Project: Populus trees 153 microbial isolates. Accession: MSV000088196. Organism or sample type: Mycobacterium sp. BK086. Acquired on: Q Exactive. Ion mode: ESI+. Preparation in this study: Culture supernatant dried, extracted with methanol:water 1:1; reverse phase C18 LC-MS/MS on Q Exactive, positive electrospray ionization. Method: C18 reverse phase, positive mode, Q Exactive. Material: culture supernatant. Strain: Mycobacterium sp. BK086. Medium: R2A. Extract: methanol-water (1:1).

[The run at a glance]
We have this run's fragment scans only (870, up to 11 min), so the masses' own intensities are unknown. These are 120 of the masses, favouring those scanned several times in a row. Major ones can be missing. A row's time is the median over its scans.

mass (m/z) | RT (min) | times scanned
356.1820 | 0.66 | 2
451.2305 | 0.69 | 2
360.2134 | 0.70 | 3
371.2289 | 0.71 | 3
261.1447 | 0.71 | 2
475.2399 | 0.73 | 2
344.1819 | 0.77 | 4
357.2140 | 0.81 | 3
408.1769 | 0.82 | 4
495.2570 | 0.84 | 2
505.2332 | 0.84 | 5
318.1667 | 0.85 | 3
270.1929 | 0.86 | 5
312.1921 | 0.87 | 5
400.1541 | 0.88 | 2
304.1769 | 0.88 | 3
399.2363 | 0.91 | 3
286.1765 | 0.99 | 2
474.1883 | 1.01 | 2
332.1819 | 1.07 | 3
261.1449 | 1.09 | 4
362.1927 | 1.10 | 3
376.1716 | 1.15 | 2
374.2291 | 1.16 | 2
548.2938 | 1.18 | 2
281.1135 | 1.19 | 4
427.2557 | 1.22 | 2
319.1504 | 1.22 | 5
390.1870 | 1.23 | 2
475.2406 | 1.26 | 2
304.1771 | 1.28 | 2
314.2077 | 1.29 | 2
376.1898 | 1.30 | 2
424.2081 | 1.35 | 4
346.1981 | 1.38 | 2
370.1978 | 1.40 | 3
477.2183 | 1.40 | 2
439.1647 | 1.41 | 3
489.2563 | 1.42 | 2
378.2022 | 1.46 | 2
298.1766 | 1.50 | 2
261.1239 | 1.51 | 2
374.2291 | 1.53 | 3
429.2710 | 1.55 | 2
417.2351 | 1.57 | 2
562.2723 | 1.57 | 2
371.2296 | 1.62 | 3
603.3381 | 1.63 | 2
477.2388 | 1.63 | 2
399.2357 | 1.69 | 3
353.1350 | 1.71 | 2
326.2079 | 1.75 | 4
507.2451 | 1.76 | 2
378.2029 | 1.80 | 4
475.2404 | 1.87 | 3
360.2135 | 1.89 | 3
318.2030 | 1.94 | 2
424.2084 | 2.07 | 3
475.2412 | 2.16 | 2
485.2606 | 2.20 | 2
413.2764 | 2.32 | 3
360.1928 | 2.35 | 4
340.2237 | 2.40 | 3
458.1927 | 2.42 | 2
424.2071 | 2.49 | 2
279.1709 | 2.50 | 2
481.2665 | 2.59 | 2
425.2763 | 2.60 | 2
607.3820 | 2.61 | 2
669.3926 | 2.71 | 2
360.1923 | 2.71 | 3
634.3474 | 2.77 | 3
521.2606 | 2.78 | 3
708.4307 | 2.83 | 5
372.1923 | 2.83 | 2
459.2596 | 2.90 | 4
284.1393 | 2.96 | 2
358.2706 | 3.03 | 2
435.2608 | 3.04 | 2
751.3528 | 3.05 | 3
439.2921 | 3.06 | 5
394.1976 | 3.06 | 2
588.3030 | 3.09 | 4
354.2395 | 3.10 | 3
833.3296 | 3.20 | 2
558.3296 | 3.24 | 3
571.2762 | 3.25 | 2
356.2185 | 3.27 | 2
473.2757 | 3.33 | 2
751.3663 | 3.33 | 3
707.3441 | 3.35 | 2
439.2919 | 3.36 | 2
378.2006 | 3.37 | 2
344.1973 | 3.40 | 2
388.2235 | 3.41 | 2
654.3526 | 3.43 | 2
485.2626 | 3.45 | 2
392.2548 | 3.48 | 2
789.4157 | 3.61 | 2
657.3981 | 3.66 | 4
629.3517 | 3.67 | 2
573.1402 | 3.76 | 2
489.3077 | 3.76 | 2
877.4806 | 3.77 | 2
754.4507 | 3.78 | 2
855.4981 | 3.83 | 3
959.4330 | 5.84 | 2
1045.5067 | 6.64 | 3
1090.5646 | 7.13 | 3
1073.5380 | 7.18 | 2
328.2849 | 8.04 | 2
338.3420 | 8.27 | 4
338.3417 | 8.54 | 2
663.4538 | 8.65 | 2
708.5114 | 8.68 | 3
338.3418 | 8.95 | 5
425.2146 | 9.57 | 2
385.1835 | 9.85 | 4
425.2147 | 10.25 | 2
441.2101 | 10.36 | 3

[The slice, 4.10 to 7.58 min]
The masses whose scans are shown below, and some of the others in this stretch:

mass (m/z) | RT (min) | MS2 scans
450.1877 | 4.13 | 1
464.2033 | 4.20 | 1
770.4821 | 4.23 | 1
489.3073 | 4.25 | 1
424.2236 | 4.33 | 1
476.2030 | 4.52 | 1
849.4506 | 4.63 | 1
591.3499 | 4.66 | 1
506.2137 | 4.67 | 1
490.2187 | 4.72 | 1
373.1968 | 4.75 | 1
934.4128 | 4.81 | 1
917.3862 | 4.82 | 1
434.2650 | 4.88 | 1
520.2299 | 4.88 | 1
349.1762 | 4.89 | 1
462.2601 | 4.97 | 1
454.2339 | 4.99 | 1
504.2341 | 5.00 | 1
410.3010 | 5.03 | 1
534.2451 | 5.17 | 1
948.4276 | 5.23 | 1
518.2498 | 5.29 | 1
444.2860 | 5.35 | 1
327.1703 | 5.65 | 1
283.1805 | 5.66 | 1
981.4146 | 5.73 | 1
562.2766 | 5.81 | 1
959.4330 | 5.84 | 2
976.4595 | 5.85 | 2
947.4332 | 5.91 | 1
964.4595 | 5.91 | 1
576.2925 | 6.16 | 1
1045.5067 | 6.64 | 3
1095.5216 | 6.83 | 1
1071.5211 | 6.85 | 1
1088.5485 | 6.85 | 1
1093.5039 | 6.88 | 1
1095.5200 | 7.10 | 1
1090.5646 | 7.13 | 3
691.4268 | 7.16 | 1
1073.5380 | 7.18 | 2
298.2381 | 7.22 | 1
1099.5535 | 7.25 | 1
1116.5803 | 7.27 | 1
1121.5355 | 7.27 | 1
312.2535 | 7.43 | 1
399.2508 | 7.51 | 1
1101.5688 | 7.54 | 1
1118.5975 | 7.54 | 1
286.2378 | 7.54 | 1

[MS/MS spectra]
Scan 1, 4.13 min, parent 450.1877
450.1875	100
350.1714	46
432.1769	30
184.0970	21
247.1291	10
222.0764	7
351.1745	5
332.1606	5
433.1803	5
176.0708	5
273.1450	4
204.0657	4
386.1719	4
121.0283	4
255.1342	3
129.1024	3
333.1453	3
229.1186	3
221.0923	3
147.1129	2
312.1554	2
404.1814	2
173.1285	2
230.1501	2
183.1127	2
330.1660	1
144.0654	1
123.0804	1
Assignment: Formula only (level 4): C21H27N3O8, [M+H]+.
Peak assignments:
- 121.0283 = C7H5O2+
- 147.1129 = C6H15N2O2+
- 176.0708 = C10H10NO2+
- 184.0970 = C9H14NO3+
- 204.0657 = C11H10NO3+
- 221.0923 = C11H13N2O3+
- 222.0764 = C11H12NO4+
- 229.1186 = C10H17N2O4+
- 247.1291 = C10H19N2O5+
- 255.1342 = C12H19N2O4+
- 273.1450 = C12H21N2O5+
- 312.1554 = C14H22N3O5+
- 332.1606 = C17H22N3O4+
- 333.1453 = C17H21N2O5+
- 350.1714 = C17H24N3O5+
- 386.1719 = C20H24N3O5+ (CH2O2 + H2O lost)
- 404.1814 = C20H26N3O6+ (CH2O2 lost)
- 432.1769 = C21H26N3O7+ (H2O lost)
- 450.1875 = precursor

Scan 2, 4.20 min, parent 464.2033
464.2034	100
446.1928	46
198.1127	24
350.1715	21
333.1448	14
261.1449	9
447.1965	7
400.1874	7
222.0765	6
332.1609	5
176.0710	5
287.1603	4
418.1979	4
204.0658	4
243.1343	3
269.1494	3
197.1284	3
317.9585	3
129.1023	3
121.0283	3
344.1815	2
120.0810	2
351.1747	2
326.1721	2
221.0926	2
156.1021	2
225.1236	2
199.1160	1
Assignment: Ion C22H30N3O8+; neutral C22H29N3O8, RDBE 10; structure open.
Peak assignments:
- 121.0283 = C7H5O2+
- 176.0710 = C10H10NO2+
- 197.1284 = C10H17N2O2+
- 198.1127 = C10H16NO3+
- 204.0658 = C11H10NO3+
- 222.0765 = C11H12NO4+
- 243.1343 = C11H19N2O4+
- 261.1449 = C11H21N2O5+
- 269.1494 = C13H21N2O4+
- 287.1603 = C13H23N2O5+
- 332.1609 = C17H22N3O4+
- 333.1448 = C17H21N2O5+
- 344.1815 = C15H26N3O6+
- 350.1715 = C17H24N3O5+
- 400.1874 = C21H26N3O5+ (CH2O2 + H2O lost)
- 418.1979 = C21H28N3O6+ (CH2O2 lost)
- 446.1928 = C22H28N3O7+ (H2O lost)
- 464.2034 = precursor

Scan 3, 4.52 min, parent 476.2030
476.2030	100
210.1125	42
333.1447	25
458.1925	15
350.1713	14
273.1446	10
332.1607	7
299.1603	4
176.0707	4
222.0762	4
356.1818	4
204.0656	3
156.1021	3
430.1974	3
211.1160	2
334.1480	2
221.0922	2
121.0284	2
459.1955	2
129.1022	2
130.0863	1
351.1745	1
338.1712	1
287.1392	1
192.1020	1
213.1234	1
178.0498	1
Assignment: Likely formula C23H29N3O8 ([M+H]+, ion C23H30N3O8+).
Peak assignments:
- 121.0284 = C7H5O2+
- 156.1021 = C8H14NO2+
- 176.0707 = C10H10NO2+
- 204.0656 = C11H10NO3+
- 210.1125 = C11H16NO3+
- 221.0922 = C11H13N2O3+
- 222.0762 = C11H12NO4+
- 273.1446 = C12H21N2O5+
- 299.1603 = C14H23N2O5+
- 332.1607 = C17H22N3O4+
- 333.1447 = C17H21N2O5+
- 350.1713 = C17H24N3O5+
- 356.1818 = C16H26N3O6+
- 430.1974 = C22H28N3O6+ (CH2O2 lost)
- 458.1925 = C23H28N3O7+ (H2O lost)
- 476.2030 = precursor
Candidates for C23H29N3O8 [M+H]+, with the chance of each:
- 0.17 CC1OC(c2ccccc2O)=NC1C(=O)NC(CCCCNC(=O)C=CCCC(=O)O)C(=O)O (in silico)
- 0.83 something else

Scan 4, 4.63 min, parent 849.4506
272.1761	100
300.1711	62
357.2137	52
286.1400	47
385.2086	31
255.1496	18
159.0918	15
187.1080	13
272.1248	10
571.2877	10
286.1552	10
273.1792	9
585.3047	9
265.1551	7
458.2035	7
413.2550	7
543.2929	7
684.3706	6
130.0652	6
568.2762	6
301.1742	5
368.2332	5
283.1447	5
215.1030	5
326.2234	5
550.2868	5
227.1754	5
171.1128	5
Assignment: Tentatively CCC(C)C(NC(=O)C(N)Cc1c[nH]c2ccccc12)C(=O)NC(CC(C)C)C(=O)NCC(=O)NC(CC(=O)O)C(=O)NC(C(=O)NC(Cc1ccccc1)C(=O)O)C(C)C or a related isomer (C43H60N8O10, [M+H]+). Class: Polypeptides.
Peak assignments:
- 130.0652 = C9H8N+
- 159.0918 = C10H11N2+
- 171.1128 = C8H15N2O2+
- 187.1080 = C8H15N2O3+
- 215.1030 = C9H15N2O4+
- 227.1754 = C12H23N2O2+
- 255.1496 = C16H19N2O+
- 265.1551 = C14H21N2O3+
- 272.1761 = C16H22N3O+
- 283.1447 = C17H19N2O2+
- 286.1400 = C12H20N3O5+
- 286.1552 = C16H20N3O2+
- 300.1711 = C17H22N3O2+
- 326.2234 = C20H28N3O+
- 368.2332 = C22H30N3O2+
- 550.2868 = C26H40N5O8+
- 568.2762 = C29H38N5O7+
- 571.2877 = C28H39N6O7+
- 684.3706 = C34H50N7O8+

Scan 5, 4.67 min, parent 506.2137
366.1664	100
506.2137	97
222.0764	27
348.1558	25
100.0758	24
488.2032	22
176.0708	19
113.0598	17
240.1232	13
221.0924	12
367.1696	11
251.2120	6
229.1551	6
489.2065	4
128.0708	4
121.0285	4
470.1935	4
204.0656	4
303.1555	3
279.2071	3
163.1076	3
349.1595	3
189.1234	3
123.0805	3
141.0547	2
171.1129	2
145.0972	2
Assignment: Likely formula C24H31N3O9 ([M+H]+, ion C24H32N3O9+). Class: Carboxylic acids and derivatives.
Peak assignments:
- 100.0758 = C5H10NO+
- 113.0598 = C6H9O2+
- 121.0285 = C7H5O2+
- 128.0708 = C6H10NO2+
- 176.0708 = C10H10NO2+
- 221.0924 = C11H13N2O3+
- 222.0764 = C11H12NO4+
- 229.1551 = C11H21N2O3+
- 240.1232 = C12H18NO4+
- 251.2120 = C15H27N2O+
- 348.1558 = C17H22N3O5+
- 366.1664 = C17H24N3O6+
- 488.2032 = C24H30N3O8+ (H2O lost)
- 506.2137 = precursor
Candidates for C24H31N3O9 [M+H]+, with the chance of each:
- 0.10 CC1OC(c2ccccc2O)=NC1C(=O)NC(CCCCN(O)C(=O)C=CCCCC(=O)O)C(=O)O (in silico)
- 0.90 something else

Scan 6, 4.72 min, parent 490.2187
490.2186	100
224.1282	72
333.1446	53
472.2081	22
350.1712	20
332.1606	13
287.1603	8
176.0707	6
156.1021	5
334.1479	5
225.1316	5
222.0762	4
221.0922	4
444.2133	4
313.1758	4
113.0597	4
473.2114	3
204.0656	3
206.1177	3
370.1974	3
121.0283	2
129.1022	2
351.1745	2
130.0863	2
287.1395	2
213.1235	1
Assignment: Likely formula C24H31N3O8 ([M+H]+, ion C24H32N3O8+). Class: Carboxylic acids and derivatives.
Peak assignments:
- 113.0597 = C6H9O2+
- 156.1021 = C8H14NO2+
- 176.0707 = C10H10NO2+
- 204.0656 = C11H10NO3+
- 206.1177 = C12H16NO2+
- 221.0922 = C11H13N2O3+
- 222.0762 = C11H12NO4+
- 224.1282 = C12H18NO3+
- 287.1603 = C13H23N2O5+
- 313.1758 = C15H25N2O5+
- 332.1606 = C17H22N3O4+
- 333.1446 = C17H21N2O5+
- 350.1712 = C17H24N3O5+
- 444.2133 = C23H30N3O6+ (CH2O2 lost)
- 472.2081 = C24H30N3O7+ (H2O lost)
- 490.2186 = precursor

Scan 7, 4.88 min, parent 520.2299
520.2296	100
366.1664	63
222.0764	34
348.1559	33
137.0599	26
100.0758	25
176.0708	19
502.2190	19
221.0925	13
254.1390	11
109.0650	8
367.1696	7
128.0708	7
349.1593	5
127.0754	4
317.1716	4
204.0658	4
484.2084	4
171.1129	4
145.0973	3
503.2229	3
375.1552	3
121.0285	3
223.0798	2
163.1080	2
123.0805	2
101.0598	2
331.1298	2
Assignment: Likely formula C25H33N3O9 ([M+H]+, ion C25H34N3O9+). Class: Carboxylic acids and derivatives.
Peak assignments:
- 100.0758 = C5H10NO+
- 109.0650 = C7H9O+
- 121.0285 = C7H5O2+
- 127.0754 = C7H11O2+
- 128.0708 = C6H10NO2+
- 137.0599 = C8H9O2+
- 145.0973 = C6H13N2O2+
- 171.1129 = C8H15N2O2+
- 176.0708 = C10H10NO2+
- 204.0658 = C11H10NO3+
- 221.0925 = C11H13N2O3+
- 222.0764 = C11H12NO4+
- 254.1390 = C13H20NO4+
- 317.1716 = C14H25N2O6+
- 348.1559 = C17H22N3O5+
- 366.1664 = C17H24N3O6+
- 375.1552 = C19H23N2O6+
- 484.2084 = C25H30N3O7+ (2 H2O lost)
- 502.2190 = C25H32N3O8+ (H2O lost)
- 520.2296 = precursor
Candidates for C25H33N3O9 [M+H]+, with the chance of each:
- 0.10 CC1OC(c2ccccc2O)=NC1C(=O)NC(CCCCN(O)C(=O)C=CCCCCC(=O)O)C(=O)O (in silico)
- 0.90 something else

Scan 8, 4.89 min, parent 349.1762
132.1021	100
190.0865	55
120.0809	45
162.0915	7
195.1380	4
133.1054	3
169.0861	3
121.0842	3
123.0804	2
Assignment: Likely formula C18H24N2O5 ([M+H]+, ion C18H25N2O5+). Class: Carboxylic acids and derivatives.
Peak assignments:
- 132.1021 = C6H14NO2+
- 162.0915 = C10H12NO+
- 190.0865 = C11H12NO2+
- 195.1380 = C12H19O2+

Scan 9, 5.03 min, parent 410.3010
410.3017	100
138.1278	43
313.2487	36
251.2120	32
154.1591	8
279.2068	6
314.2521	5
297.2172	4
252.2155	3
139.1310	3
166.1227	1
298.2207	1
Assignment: Likely formula C22H39N3O4 ([M+H]+, ion C22H40N3O4+). Class: Carboxylic acids and derivatives.
Peak assignments:
- 138.1278 = C9H16N+
- 154.1591 = C10H20N+
- 251.2120 = C15H27N2O+
- 279.2068 = C16H27N2O2+
- 297.2172 = C16H29N2O3+
- 313.2487 = C17H33N2O3+ (C5H7NO lost)
- 410.3017 = precursor

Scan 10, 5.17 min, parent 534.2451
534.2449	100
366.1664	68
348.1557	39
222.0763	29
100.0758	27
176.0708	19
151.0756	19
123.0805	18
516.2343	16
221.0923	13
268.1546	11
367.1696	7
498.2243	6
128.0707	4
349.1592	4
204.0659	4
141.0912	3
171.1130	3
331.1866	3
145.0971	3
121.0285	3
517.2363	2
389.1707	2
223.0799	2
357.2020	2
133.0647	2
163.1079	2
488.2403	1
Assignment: Likely formula C26H35N3O9 ([M+H]+, ion C26H36N3O9+). Class: Carboxylic acids and derivatives.
Peak assignments:
- 100.0758 = C5H10NO+
- 123.0805 = C8H11O+
- 128.0707 = C6H10NO2+
- 141.0912 = C8H13O2+
- 145.0971 = C6H13N2O2+
- 151.0756 = C9H11O2+
- 171.1130 = C8H15N2O2+
- 176.0708 = C10H10NO2+
- 204.0659 = C11H10NO3+
- 221.0923 = C11H13N2O3+
- 222.0763 = C11H12NO4+
- 268.1546 = C14H22NO4+
- 331.1866 = C15H27N2O6+
- 348.1557 = C17H22N3O5+
- 366.1664 = C17H24N3O6+
- 498.2243 = C26H32N3O7+ (2 H2O lost)
- 516.2343 = C26H34N3O8+ (H2O lost)
- 534.2449 = precursor

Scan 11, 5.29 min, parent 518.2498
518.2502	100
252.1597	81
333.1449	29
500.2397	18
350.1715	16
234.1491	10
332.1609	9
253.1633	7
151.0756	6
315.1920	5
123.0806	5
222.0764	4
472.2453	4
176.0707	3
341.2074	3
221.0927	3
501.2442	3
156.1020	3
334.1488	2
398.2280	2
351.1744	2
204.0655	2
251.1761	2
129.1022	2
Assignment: Likely formula C26H35N3O8 ([M+H]+, ion C26H36N3O8+).
Peak assignments:
- 123.0806 = C8H11O+
- 151.0756 = C9H11O2+
- 176.0707 = C10H10NO2+
- 222.0764 = C11H12NO4+
- 234.1491 = C14H20NO2+
- 252.1597 = C14H22NO3+
- 315.1920 = C15H27N2O5+
- 332.1609 = C17H22N3O4+
- 333.1449 = C17H21N2O5+
- 350.1715 = C17H24N3O5+
- 472.2453 = C25H34N3O6+ (CH2O2 lost)
- 500.2397 = C26H34N3O7+ (H2O lost)
- 518.2502 = precursor

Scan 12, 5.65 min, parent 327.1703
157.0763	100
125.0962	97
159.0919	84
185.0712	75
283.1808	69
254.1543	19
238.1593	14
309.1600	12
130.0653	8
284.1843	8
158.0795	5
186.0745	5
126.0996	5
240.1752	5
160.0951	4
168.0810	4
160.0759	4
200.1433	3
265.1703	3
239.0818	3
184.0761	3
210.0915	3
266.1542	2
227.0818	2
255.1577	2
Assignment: Likely formula C19H22N2O3 ([M+H]+, ion C19H23N2O3+).
Peak assignments:
- 125.0962 = C8H13O+
- 130.0653 = C9H8N+
- 157.0763 = C10H9N2+
- 159.0919 = C10H11N2+
- 185.0712 = C11H9N2O+
- 238.1593 = C17H20N+ (C2H3NO3 lost)
- 240.1752 = C17H22N+ (C2HNO3 lost)
- 254.1543 = C17H20NO+ (C2H3NO2 lost)
- 283.1808 = C18H23N2O+ (CO2 lost)
- 309.1600 = C19H21N2O2+ (H2O lost)

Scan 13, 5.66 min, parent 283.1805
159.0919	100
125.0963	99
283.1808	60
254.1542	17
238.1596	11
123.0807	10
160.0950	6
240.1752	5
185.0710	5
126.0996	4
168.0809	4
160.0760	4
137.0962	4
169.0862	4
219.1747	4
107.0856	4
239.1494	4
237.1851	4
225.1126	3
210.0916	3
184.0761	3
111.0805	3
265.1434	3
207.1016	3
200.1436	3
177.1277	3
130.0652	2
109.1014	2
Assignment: Ion formula probably C18H23N2O+.
Peak assignments:
- 107.0856 = C8H11+
- 123.0807 = C8H11O+
- 125.0963 = C8H13O+
- 137.0962 = C9H13O+
- 159.0919 = C10H11N2+
- 160.0760 = C10H10NO+
- 168.0809 = C12H10N+
- 185.0710 = C11H9N2O+ (C7H14 lost)
- 238.1596 = C17H20N+ (CH3NO lost)
- 240.1752 = C17H22N+ (HNCO lost)
- 254.1542 = C17H20NO+ (CH3N lost)
- 283.1808 = precursor

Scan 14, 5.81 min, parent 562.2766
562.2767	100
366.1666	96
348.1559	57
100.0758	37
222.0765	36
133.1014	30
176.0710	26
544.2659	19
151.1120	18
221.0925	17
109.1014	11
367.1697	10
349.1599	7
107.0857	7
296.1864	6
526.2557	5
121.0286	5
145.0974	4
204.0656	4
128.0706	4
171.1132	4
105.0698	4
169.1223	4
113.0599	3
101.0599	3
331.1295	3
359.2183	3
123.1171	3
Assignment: Likely formula C28H39N3O9 ([M+H]+, ion C28H40N3O9+). Class: Carboxylic acids and derivatives.
Peak assignments:
- 100.0758 = C5H10NO+
- 107.0857 = C8H11+
- 109.1014 = C8H13+
- 121.0286 = C7H5O2+
- 128.0706 = C6H10NO2+
- 133.1014 = C10H13+
- 145.0974 = C6H13N2O2+
- 151.1120 = C10H15O+
- 176.0710 = C10H10NO2+
- 204.0656 = C11H10NO3+
- 221.0925 = C11H13N2O3+
- 222.0765 = C11H12NO4+
- 296.1864 = C16H26NO4+
- 348.1559 = C17H22N3O5+
- 366.1666 = C17H24N3O6+
- 526.2557 = C28H36N3O7+ (2 H2O lost)
- 544.2659 = C28H38N3O8+ (H2O lost)
- 562.2767 = precursor

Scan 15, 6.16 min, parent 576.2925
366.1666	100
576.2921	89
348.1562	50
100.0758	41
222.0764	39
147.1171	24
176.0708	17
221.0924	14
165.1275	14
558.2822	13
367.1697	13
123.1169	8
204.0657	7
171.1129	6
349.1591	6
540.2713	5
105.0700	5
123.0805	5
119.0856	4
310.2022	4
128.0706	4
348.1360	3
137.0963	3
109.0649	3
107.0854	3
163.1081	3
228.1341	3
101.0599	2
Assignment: Likely formula C29H41N3O9 ([M+H]+, ion C29H42N3O9+). Class: Carboxylic acids and derivatives.
Peak assignments:
- 100.0758 = C5H10NO+
- 105.0700 = C8H9+
- 123.0805 = C8H11O+
- 123.1169 = C9H15+
- 147.1171 = C11H15+
- 165.1275 = C11H17O+
- 171.1129 = C8H15N2O2+
- 176.0708 = C10H10NO2+
- 204.0657 = C11H10NO3+
- 221.0924 = C11H13N2O3+
- 222.0764 = C11H12NO4+
- 348.1562 = C17H22N3O5+
- 366.1666 = C17H24N3O6+
- 540.2713 = C29H38N3O7+ (2 H2O lost)
- 558.2822 = C29H40N3O8+ (H2O lost)
- 576.2921 = precursor

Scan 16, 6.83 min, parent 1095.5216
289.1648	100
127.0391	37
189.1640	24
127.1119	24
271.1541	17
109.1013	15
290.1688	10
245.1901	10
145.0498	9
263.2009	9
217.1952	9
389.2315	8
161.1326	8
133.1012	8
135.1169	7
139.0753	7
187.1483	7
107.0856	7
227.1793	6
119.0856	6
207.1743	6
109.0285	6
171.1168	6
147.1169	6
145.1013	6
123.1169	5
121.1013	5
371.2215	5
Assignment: Ion formula probably C51H83O25+.
Peak assignments:
- 107.0856 = C8H11+
- 109.0285 = C6H5O2+
- 109.1013 = C8H13+
- 119.0856 = C9H11+
- 121.1013 = C9H13+
- 123.1169 = C9H15+
- 127.0391 = C6H7O3+
- 127.1119 = C8H15O+
- 133.1012 = C10H13+
- 135.1169 = C10H15+
- 139.0753 = C8H11O2+
- 145.0498 = C6H9O4+
- 145.1013 = C11H13+
- 147.1169 = C11H15+
- 161.1326 = C12H17+
- 171.1168 = C13H15+
- 187.1483 = C14H19+
- 189.1640 = C14H21+
- 207.1743 = C14H23O+
- 217.1952 = C16H25+
- 227.1793 = C17H23+
- 245.1901 = C17H25O+
- 263.2009 = C17H27O2+
- 271.1541 = C14H23O5+
- 289.1648 = C14H25O6+
- 371.2215 = C23H31O4+
- 389.2315 = C23H33O5+

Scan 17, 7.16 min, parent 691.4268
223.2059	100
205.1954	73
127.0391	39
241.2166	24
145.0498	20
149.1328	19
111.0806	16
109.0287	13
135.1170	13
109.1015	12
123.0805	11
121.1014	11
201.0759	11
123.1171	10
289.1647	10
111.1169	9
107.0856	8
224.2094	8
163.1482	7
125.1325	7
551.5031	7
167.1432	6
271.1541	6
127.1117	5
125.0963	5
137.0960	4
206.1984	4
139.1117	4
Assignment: By mass alone: 167.1432 C11H19O+, 163.1482 C12H19+, 149.1328 C11H17+, 145.0498 C6H9O4+, 135.1170 C10H15+, 127.0391 C6H7O3+, 125.1325 C9H17+, 123.1171 C9H15+, 123.0805 C8H11O+, 121.1014 C9H13+, 111.1169 C8H15+, 111.0806 C7H11O+, 109.1015 C8H13+, 109.0287 C6H5O2+, 107.0856 C8H11+. No formula scored well. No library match.

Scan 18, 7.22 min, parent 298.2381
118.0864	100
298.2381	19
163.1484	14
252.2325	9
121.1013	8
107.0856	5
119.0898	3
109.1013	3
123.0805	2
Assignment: Level 3: related to FA 18:1 amide of valine, with -C6H12 (-84.0939 Da). Likely C17H31NO3, observed as [M+H]+. Suggests C6H12 fewer (shorter chain). The formula is firmer than the structure.
Peak assignments:
- 107.0856 = C8H11+
- 109.1013 = C8H13+
- 118.0864 = C5H12NO2+
- 121.1013 = C9H13+
- 163.1484 = C12H19+
- 252.2325 = C16H30NO+ (CH2O2 lost)
- 298.2381 = precursor

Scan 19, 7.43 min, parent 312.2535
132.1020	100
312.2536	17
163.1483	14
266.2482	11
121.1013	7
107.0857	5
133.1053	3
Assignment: A weak lead: FA 12:1 amide of leucine, C18H33NO3, [M+H]+.
Peak assignments:
- 107.0857 = C8H11+
- 121.1013 = C9H13+
- 132.1020 = C6H14NO2+
- 163.1483 = C12H19+
- 266.2482 = C17H32NO+ (CH2O2 lost)
- 312.2536 = precursor

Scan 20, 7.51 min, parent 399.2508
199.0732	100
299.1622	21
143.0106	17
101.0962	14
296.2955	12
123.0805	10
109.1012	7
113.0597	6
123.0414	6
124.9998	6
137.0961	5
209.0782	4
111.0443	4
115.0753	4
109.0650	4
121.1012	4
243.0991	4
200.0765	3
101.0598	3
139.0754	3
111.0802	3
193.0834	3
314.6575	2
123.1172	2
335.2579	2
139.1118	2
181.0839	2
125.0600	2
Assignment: Best structure, with high confidence: Tri(butoxyethyl)phosphate, CCCCOCCOP(=O)(OCCOCCCC)OCCOCCCC (C18H39O7P, [M+H]+). Class: Organic phosphoric acids and derivatives.
Peak assignments:
- 101.0962 = C6H13O+ (*CCOCCCC)
- 109.1012 = C8H13+
- 111.0443 = C6H7O2+
- 113.0597 = C6H9O2+
- 115.0753 = C6H11O2+
- 123.0805 = C8H11O+
- 124.9998 = C2H6O4P+
- 137.0961 = C9H13O+
- 143.0106 = C2H8O5P+
- 199.0732 = C6H16O5P+
- 299.1622 = C12H28O6P+ (*OP(=O)(OCCOCCCC)OCCOCCCC)
Candidates for C18H39O7P [M+H]+, with the chance of each:
- 0.90 Tri(butoxyethyl)phosphate, CCCCOCCOP(=O)(OCCOCCCC)OCCOCCCC
- 0.10 something else

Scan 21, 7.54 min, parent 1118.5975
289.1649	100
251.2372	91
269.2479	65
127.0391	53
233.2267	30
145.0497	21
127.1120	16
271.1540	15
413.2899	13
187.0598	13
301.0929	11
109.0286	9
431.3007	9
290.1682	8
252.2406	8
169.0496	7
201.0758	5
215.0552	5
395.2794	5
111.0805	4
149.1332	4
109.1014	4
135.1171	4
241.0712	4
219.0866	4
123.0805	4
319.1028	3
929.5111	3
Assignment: By mass alone: 145.0497 C6H9O4+, 127.1120 C8H15O+, 127.0391 C6H7O3+, 109.0286 C6H5O2+. No formula scored well. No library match.

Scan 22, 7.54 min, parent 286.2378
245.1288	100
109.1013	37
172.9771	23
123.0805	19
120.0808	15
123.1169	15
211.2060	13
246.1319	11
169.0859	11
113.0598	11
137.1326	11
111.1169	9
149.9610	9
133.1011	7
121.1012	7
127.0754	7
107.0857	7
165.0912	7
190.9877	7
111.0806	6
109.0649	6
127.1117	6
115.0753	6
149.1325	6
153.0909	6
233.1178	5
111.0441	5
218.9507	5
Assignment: Ion formula probably C16H32NO3+.

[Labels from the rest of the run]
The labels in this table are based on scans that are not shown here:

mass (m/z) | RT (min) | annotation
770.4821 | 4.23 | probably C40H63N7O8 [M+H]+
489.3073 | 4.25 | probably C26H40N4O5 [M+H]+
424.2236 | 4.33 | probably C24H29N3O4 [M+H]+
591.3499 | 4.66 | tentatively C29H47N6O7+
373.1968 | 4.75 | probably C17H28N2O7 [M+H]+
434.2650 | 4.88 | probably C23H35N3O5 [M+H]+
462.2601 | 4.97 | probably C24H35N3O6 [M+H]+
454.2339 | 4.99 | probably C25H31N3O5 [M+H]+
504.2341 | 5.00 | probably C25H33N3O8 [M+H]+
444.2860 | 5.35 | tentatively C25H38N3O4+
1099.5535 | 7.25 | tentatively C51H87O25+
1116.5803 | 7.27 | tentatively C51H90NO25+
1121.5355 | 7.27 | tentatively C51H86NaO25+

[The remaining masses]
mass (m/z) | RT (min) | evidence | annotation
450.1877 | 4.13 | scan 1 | probably C21H27N3O8 [M+H]+
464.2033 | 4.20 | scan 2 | C22H30N3O8+
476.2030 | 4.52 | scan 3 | probably C23H29N3O8 [M+H]+
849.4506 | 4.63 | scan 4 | tentatively CCC(C)C(NC(=O)C(N)Cc1c[nH]c2ccccc12)C(=O)NC(CC(C)C)C(=O)NCC(=O)NC(CC(=O)O)C(=O)NC(C(=O)NC(Cc1ccccc1)C(=O)O)C(C)C or an isomer, C43H60N8O10 [M+H]+
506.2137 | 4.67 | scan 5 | probably C24H31N3O9 [M+H]+
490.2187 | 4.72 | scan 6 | probably C24H31N3O8 [M+H]+
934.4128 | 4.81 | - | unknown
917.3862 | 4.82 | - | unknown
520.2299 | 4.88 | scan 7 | probably C25H33N3O9 [M+H]+
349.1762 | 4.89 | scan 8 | probably C18H24N2O5 [M+H]+
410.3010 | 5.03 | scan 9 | probably C22H39N3O4 [M+H]+
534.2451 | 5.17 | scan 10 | probably C26H35N3O9 [M+H]+
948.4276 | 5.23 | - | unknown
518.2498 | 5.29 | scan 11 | probably C26H35N3O8 [M+H]+
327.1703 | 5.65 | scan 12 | probably C19H22N2O3 [M+H]+
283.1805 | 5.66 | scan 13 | tentatively C18H23N2O+
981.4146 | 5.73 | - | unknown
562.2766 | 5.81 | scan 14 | probably C28H39N3O9 [M+H]+
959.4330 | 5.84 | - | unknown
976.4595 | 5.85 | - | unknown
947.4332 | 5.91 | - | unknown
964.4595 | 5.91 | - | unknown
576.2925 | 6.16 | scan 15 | probably C29H41N3O9 [M+H]+
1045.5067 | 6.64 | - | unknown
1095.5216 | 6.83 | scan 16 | tentatively C51H83O25+
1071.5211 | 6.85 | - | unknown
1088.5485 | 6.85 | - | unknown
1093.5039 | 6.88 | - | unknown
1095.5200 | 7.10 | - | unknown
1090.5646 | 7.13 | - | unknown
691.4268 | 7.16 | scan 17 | unknown
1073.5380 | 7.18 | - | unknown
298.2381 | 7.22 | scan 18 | probably C17H31NO3 [M+H]+
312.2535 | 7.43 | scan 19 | tentatively FA 12:1 amide of leucine, C18H33NO3 [M+H]+
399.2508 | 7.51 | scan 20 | Tri(butoxyethyl)phosphate, C18H39O7P [M+H]+, usually a lab contaminant
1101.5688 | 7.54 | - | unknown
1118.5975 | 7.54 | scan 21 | unknown
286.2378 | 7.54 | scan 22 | tentatively C16H32NO3+